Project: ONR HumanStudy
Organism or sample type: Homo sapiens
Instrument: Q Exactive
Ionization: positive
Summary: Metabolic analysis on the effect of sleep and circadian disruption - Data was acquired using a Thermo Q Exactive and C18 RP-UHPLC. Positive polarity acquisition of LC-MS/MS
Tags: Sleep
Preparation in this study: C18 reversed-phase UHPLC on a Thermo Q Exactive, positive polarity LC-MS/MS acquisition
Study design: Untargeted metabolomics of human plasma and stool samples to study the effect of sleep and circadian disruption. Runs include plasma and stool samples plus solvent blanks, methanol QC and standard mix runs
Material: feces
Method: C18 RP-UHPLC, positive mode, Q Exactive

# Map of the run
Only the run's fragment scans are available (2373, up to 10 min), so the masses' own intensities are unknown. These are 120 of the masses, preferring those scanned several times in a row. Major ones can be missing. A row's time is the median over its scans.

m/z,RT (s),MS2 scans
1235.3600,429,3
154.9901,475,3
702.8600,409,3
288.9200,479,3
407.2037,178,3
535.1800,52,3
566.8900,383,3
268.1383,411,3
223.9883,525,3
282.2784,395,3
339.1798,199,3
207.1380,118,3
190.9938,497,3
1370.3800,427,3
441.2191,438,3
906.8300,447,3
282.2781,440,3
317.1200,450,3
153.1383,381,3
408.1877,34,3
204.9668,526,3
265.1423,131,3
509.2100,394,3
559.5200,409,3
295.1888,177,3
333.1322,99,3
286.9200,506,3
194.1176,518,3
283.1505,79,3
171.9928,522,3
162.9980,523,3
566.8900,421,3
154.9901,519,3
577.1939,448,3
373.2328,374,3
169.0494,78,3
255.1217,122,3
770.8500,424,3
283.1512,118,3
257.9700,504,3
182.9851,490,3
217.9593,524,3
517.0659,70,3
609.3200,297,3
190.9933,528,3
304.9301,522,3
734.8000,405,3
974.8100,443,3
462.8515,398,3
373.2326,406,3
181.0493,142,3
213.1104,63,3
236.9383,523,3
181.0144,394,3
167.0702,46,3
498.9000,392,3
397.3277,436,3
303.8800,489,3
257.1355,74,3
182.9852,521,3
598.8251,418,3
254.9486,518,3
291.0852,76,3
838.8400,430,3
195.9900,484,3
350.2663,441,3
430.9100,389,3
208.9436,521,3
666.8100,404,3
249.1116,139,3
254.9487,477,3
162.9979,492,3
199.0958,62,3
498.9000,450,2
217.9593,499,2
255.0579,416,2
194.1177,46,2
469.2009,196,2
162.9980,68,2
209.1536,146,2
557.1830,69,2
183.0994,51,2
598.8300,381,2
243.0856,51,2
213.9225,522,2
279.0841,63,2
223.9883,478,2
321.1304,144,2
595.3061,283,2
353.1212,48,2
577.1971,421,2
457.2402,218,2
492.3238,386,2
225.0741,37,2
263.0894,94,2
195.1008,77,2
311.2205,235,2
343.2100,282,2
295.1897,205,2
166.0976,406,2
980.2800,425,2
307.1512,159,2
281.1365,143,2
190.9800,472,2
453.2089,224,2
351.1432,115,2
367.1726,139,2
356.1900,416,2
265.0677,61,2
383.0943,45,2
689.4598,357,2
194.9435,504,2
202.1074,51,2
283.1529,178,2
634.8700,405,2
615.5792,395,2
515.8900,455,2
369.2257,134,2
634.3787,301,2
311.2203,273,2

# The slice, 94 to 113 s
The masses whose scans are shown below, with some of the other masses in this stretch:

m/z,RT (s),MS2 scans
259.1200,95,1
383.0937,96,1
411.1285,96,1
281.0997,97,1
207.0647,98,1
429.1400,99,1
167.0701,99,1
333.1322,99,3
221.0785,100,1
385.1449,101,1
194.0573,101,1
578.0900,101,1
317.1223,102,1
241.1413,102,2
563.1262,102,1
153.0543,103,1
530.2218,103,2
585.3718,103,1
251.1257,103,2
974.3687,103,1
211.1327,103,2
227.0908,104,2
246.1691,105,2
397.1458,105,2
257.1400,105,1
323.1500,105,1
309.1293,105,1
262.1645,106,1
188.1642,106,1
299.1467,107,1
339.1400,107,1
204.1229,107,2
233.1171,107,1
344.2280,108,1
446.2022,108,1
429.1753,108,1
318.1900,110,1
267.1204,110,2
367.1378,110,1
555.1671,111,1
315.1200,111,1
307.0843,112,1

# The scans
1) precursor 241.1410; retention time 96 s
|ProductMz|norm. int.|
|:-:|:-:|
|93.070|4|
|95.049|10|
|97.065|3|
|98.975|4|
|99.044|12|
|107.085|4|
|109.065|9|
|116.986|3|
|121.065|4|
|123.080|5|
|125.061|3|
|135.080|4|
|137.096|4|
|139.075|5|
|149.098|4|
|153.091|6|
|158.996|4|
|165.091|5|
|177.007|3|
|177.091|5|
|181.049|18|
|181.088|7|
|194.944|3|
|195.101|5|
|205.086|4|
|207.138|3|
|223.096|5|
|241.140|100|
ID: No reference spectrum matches. No formula scored well.

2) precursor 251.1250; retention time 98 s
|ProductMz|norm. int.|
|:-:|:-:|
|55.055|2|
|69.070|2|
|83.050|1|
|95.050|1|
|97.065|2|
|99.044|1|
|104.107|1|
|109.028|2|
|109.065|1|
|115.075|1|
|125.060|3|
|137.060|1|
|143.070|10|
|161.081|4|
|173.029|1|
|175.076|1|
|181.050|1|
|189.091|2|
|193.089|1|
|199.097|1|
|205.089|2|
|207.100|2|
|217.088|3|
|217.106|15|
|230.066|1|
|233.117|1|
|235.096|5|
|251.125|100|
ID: Best ion formula, uncertain: C12H20NaO4+. This scan alone may not settle the call. Confidence 0.76.
Fragment ions: 251.125 = C12H20NaO4+ (precursor); 235.096 = C11H16NaO4+ (loss of CH4); 199.097 = C10H15O4+ (loss of C2H5Na); 161.081 = C7H13O4+ (loss of C5H7Na); 143.070 = C7H11O3+; 137.060 = C8H9O2+; 125.060 = C7H9O2+; 115.075 = C6H11O2+; 109.065 = C7H9O+; 109.028 = C6H5O2+; 99.044 = C5H7O2+; 97.065 = C6H9O+; 95.050 = C6H7O+; 83.050 = C5H7O+; 69.070 = C5H9+; 55.055 = C4H7+

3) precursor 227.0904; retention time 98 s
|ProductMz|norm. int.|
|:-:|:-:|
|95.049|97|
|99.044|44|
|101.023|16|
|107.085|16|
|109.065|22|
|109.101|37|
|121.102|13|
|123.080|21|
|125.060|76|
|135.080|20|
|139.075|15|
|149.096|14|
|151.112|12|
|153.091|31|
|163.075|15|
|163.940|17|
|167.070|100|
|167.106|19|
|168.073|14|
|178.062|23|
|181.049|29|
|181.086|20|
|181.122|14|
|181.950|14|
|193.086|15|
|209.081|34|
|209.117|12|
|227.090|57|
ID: Likely formula C11H14O5 ([M+H]+, ion C11H15O5+). This scan alone may not settle the call. Confidence 0.85.
Fragment ions: 227.090 = C11H15O5+ (precursor); 209.081 = C11H13O4+ (loss of H2O); 181.086 = C10H13O3+ (loss of CH2O2); 181.049 = C9H9O4+ (loss of C2H6O); 167.070 = C9H11O3+ (loss of C2H4O2); 163.075 = C10H11O2+ (loss of CH2O2 + H2O); 149.096 = C10H13O+ (loss of CH2O4); 139.075 = C8H11O2+ (loss of C3H4O3); 125.060 = C7H9O2+; 109.101 = C8H13+; 109.065 = C7H9O+; 107.085 = C8H11+; 101.023 = C4H5O3+; 99.044 = C5H7O2+; 95.049 = C6H7O+

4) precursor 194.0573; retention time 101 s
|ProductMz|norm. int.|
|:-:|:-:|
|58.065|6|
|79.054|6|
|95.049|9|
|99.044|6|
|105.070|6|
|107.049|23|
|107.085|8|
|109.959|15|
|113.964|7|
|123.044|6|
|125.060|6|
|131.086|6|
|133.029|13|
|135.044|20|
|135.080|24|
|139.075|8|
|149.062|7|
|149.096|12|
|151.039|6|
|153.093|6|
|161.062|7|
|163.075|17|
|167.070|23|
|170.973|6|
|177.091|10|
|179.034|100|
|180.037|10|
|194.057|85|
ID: Probably not a sample metabolite as such: calcium adduct ion, CaC5H13N3ONa+. Confidence 0.57.

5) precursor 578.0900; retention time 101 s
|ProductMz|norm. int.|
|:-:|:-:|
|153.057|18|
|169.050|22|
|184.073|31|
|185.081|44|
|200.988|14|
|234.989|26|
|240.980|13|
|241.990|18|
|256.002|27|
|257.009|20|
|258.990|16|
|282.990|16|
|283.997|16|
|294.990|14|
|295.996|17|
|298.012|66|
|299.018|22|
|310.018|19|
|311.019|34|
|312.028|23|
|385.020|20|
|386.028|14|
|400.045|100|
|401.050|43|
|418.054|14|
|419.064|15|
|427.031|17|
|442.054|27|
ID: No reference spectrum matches. Candidate ion formulas, none certain: C28H20NO13+, score 0.17.

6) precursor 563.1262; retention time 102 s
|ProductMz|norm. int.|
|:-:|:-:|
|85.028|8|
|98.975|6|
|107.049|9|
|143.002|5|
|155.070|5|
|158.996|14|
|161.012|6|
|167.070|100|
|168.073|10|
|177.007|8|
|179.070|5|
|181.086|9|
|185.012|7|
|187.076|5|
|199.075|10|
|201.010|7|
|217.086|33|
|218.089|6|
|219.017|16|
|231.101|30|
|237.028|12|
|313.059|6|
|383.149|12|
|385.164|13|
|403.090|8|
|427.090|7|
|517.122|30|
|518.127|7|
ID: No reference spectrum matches. No formula scored well. Losses from the precursor: CH2O2 to 517.122. Low-mass fragments fit 85.028 C4H5O2+.

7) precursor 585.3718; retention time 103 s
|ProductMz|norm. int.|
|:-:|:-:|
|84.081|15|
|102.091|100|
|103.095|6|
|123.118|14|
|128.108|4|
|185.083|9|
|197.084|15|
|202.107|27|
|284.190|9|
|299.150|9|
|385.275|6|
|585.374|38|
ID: Best ion formula, uncertain: C30H53N2O9+. Confidence 0.69.
Fragment ions: 585.374 = C30H53N2O9+ (precursor); 299.150 = C15H23O6+; 202.107 = C9H16NO4+; 102.091 = C5H12NO+; 84.081 = C5H10N+
Possible structures for C30H52N2O9 [M+H]+ (probability): CC1(C)CC(OC(=O)CCC(=O)OC2CC(C)(C)N(CCOC(=O)CCC(=O)O)C(C)(C)C2)CC(C)(C)N1CCO (in silico): 10%; not listed: 90%

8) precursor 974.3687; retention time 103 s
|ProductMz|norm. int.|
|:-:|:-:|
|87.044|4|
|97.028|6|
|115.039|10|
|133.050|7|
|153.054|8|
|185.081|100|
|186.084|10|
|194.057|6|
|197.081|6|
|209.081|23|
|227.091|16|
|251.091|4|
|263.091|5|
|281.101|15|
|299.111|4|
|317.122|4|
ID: Best ion formula, uncertain: C40H64NO26+. Confidence 0.67.
Fragment ions: 317.122 = C14H21O8+; 299.111 = C14H19O7+; 281.101 = C14H17O6+; 263.091 = C14H15O5+; 251.091 = C13H15O5+; 227.091 = C11H15O5+; 209.081 = C11H13O4+; 197.081 = C10H13O4+; 185.081 = C9H13O4+; 153.054 = C8H9O3+; 133.050 = C5H9O4+; 115.039 = C5H7O3+; 97.028 = C5H5O2+; 87.044 = C4H7O2+

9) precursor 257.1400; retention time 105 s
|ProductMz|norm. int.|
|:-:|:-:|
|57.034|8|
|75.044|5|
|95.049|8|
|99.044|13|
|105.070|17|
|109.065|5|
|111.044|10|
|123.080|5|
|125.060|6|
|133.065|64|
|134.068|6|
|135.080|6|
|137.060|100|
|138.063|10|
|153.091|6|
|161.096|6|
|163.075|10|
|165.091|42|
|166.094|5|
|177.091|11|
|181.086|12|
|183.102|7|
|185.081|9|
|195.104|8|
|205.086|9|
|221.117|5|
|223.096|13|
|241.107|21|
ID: Tentatively 2-[4-(3-Hydroxypropyl)-2-methoxyphenoxy]-1,3-propanediol, COc1cc(CCCO)ccc1OC(CO)CO (C13H20O5, [M+H]+). Confidence 0.58.
Fragment ions: 241.107 = C12H17O5+ (loss of CH4); 223.096 = C12H15O4+; 221.117 = C13H17O3+ (loss of 2 H2O); 205.086 = C12H13O3+; 185.081 = C9H13O4+ (loss of C4H8O); 183.102 = C10H15O3+ (loss of C3H6O2); 181.086 = C10H13O3+ (loss of C3H8O2); 177.091 = C11H13O2+; 165.091 = C10H13O2+ (loss of C3H8O3); 163.075 = C10H11O2+; 161.096 = C11H13O+; 137.060 = C8H9O2+; 133.065 = C9H9O+; 125.060 = C7H9O2+; 111.044 = C6H7O2+; 109.065 = C7H9O+; 105.070 = C8H9+; 99.044 = C5H7O2+; 95.049 = C6H7O+; 75.044 = C3H7O2+; 57.034 = C3H5O+
Possible structures for C13H20O5 [M+H]+ (probability): 2-[4-(3-Hydroxypropyl)-2-methoxyphenoxy]-1,3-propanediol, COc1cc(CCCO)ccc1OC(CO)CO: 58%; not listed: 42%

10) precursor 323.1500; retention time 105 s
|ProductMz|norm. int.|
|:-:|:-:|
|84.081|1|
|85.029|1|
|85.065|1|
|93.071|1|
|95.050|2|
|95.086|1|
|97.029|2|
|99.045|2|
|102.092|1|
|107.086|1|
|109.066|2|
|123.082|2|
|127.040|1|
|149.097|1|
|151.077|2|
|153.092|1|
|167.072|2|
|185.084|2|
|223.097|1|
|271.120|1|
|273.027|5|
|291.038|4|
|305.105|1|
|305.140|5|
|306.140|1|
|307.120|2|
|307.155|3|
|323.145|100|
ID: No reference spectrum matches. No formula scored well. Losses from the precursor: H2O to 305.140. Low-mass fragments fit 109.066 C7H9O+, 107.086 C8H11+, 102.092 C5H12NO+, 99.045 C5H7O2+, 95.086 C7H11+, 93.071 C7H9+, 85.029 C4H5O2+, 84.081 C5H10N+. Often a marker: 84.081 (lysine or pipecolate immonium); isomers are possible.

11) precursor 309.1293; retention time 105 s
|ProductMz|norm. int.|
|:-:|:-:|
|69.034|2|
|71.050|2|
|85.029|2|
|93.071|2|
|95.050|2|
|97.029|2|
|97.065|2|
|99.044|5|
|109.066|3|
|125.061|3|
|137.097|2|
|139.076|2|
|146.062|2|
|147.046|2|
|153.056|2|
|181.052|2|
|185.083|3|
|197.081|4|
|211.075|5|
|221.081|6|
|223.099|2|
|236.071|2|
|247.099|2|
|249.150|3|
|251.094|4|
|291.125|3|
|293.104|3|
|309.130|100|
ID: Ion formula C14H22NaO6+; adduct and structure open. Another ion of the same compound would help confirm this.

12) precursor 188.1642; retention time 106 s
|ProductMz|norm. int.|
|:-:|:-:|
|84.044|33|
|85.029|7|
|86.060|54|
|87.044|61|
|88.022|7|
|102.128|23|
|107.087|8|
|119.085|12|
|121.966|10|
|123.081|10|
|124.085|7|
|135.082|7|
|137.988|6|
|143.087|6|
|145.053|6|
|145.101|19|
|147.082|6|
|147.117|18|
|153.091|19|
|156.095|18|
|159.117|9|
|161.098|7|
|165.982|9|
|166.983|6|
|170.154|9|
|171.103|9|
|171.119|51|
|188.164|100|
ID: Ion formula C10H22NO2+; adduct and structure open. This scan alone may not settle the call.

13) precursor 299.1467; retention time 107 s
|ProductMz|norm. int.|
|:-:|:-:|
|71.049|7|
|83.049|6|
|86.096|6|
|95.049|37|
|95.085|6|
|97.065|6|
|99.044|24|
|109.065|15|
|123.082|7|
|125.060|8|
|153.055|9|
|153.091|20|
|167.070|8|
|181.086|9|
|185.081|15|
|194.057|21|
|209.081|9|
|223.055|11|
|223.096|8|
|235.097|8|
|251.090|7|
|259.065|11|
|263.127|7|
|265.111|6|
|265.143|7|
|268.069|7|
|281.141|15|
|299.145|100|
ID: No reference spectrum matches. No formula scored well. Losses from the precursor: 2 H2O to 263.127. Low-mass fragments fit 95.085 C7H11+, 86.096 C5H12N+. Often a marker: 86.096 (leucine or isoleucine immonium); isomers are possible.

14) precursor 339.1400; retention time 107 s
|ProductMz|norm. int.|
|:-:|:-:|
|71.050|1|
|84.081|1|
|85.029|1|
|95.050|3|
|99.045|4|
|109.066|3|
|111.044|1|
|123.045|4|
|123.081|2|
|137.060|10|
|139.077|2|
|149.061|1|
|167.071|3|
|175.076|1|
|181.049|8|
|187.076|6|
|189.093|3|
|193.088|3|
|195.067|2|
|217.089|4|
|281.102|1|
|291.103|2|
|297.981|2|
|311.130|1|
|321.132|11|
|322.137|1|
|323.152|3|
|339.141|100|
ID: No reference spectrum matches. No formula scored well. Losses from the precursor: H2O to 321.132. Low-mass fragments fit 139.077 C8H11O2+, 109.066 C7H9O+, 99.045 C5H7O2+, 95.050 C6H7O+, 85.029 C4H5O2+, 84.081 C5H10N+.

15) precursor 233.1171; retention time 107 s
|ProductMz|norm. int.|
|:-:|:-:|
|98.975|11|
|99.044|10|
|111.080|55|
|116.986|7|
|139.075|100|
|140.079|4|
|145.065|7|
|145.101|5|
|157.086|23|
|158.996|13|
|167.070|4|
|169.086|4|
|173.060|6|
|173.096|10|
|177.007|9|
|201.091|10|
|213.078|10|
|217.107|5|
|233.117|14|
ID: Best ion formula, uncertain: C14H17O3+. Confidence 0.83.
Fragment ions: 233.117 = C14H17O3+ (precursor); 201.091 = C13H13O2+ (loss of CH4O); 173.096 = C12H13O+ (loss of C2H4O2); 173.060 = C11H9O2+ (loss of C3H8O); 169.086 = C9H13O3+ (loss of C5H4); 167.070 = C9H11O3+ (loss of C5H6); 157.086 = C8H13O3+ (loss of C6H4); 145.101 = C11H13+ (loss of C3H4O3); 145.065 = C10H9O+ (loss of C4H8O2); 139.075 = C8H11O2+ (loss of C6H6O); 111.080 = C7H11O+; 99.044 = C5H7O2+

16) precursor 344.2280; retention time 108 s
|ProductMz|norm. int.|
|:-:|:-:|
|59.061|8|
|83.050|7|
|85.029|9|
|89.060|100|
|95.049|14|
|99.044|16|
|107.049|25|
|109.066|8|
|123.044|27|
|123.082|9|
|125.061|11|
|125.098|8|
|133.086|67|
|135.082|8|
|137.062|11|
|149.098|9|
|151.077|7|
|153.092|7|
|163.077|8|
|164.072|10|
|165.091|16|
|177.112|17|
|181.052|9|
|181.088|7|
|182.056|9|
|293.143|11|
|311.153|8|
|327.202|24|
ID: Tentatively heptaethylene glycol, OCCOCCOCCOCCOCCOCCOCCO (C14H30O8, [M+NH4]+). Confidence 0.61.
Fragment ions: 327.202 = C14H31O8+ (loss of NH3); 177.112 = C8H17O4+; 165.091 = C10H13O2+; 133.086 = C6H13O3+; 125.061 = C7H9O2+; 123.044 = C7H7O2+; 109.066 = C7H9O+; 107.049 = C7H7O+; 99.044 = C5H7O2+; 95.049 = C6H7O+; 89.060 = C4H9O2+; 85.029 = C4H5O2+; 83.050 = C5H7O+
Possible structures for C14H30O8 [M+NH4]+ (probability): heptaethylene glycol, OCCOCCOCCOCCOCCOCCOCCO: 61%; not listed: 39%

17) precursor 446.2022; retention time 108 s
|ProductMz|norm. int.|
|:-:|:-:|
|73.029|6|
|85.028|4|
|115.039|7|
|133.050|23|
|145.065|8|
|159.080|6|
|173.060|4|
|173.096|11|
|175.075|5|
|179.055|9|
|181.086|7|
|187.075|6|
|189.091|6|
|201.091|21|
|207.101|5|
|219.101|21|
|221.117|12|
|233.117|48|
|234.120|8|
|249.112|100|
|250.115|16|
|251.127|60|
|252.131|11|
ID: Likely formula C20H28O10 ([M+NH4]+, ion C20H32NO10+). Confidence 0.78.
Fragment ions: 251.127 = C14H19O4+; 249.112 = C14H17O4+; 233.117 = C14H17O3+; 221.117 = C13H17O3+; 219.101 = C13H15O3+; 207.101 = C12H15O3+; 201.091 = C13H13O2+; 189.091 = C12H13O2+; 187.075 = C12H11O2+; 181.086 = C10H13O3+; 179.055 = C6H11O6+; 175.075 = C11H11O2+; 173.096 = C12H13O+; 173.060 = C11H9O2+; 159.080 = C11H11O+; 145.065 = C10H9O+; 133.050 = C5H9O4+; 115.039 = C5H7O3+; 85.028 = C4H5O2+; 73.029 = C3H5O2+

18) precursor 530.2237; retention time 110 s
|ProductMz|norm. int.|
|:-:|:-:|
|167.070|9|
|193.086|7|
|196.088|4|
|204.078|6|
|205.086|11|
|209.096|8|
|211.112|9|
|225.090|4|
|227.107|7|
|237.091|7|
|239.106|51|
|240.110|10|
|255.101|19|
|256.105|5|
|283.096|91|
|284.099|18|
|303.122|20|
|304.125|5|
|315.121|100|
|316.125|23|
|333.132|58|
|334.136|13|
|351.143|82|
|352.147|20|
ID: Best ion formula, uncertain: C24H36NO12+. Confidence 0.59.
Fragment ions: 351.143 = C18H23O7+; 333.132 = C18H21O6+; 303.122 = C17H19O5+; 283.096 = C17H15O4+; 255.101 = C16H15O3+; 239.106 = C16H15O2+; 237.091 = C16H13O2+; 227.107 = C15H15O2+; 225.090 = C15H13O2+; 211.112 = C15H15O+; 209.096 = C15H13O+; 205.086 = C12H13O3+; 193.086 = C11H13O3+; 167.070 = C9H11O3+

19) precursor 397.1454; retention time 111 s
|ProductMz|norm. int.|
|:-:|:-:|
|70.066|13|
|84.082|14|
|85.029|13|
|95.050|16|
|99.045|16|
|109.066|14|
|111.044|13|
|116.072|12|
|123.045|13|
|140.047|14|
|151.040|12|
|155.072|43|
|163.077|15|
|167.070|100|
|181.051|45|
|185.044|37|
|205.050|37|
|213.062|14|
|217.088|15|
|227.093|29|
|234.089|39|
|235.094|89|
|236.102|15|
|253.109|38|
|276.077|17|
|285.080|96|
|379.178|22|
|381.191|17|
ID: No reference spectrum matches. No formula scored well. Losses from the precursor: C6H10O5 to 235.094. Low-mass fragments fit 123.045 C7H7O2+, 116.072 C5H10NO2+, 109.066 C7H9O+, 85.029 C4H5O2+, 84.082 C5H10N+, 70.066 C4H8N+.

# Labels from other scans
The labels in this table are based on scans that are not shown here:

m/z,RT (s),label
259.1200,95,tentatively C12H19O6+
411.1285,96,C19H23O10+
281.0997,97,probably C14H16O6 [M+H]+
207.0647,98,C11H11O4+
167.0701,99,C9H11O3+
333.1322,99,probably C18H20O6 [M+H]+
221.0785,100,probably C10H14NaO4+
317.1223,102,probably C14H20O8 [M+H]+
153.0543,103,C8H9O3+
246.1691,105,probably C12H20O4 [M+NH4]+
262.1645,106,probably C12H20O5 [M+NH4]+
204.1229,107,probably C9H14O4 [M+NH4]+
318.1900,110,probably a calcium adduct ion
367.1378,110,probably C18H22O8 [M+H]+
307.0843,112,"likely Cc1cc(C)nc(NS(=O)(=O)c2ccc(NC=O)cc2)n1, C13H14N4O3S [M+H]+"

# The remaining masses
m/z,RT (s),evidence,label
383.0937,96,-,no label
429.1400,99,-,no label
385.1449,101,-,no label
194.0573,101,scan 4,probably a calcium adduct ion
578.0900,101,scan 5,no label
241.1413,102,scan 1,no label
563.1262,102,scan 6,no label
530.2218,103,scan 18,tentatively C24H36NO12+
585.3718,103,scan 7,tentatively C30H53N2O9+
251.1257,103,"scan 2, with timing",probably [M+Na]+ of the molecule that gives 246.1691 (C12H20O4)
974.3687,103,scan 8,tentatively C40H64NO26+
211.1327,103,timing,probably [M+H-H2O]+ of the molecule that gives 246.1691 (C12H20O4)
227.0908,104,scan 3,probably C11H14O5 [M+H]+
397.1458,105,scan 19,no label
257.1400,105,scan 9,"tentatively 2-[4-(3-Hydroxypropyl)-2-methoxyphenoxy]-1,3-propanediol, C13H20O5 [M+H]+"
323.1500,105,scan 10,no label
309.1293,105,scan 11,probably C14H22NaO6+
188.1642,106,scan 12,probably C10H22NO2+
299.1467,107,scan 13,no label
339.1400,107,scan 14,no label
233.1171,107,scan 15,tentatively C14H17O3+
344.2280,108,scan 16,"tentatively heptaethylene glycol, C14H30O8 [M+NH4]+, usually a lab contaminant"
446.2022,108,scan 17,probably C20H28O10 [M+NH4]+
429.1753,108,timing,probably [M+H]+ of the molecule that gives 446.2022 (C20H28O10)
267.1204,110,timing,probably [M+Na]+ of the molecule that gives 262.1645 (C12H20O5)
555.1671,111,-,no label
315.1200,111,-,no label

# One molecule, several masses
- At 105 s, 3 masses probably come from one molecule, C12H20O4: 246.1691 [M+NH4]+, 251.1257 [M+Na]+ and 211.1327 [M+H-H2O]+.
- At 106 s, 2 masses probably come from one molecule, C12H20O5: 262.1645 [M+NH4]+ and 267.1204 [M+Na]+.
- At 108 s, 2 masses probably come from one molecule, C20H28O10: 446.2022 [M+NH4]+ and 429.1753 [M+H]+.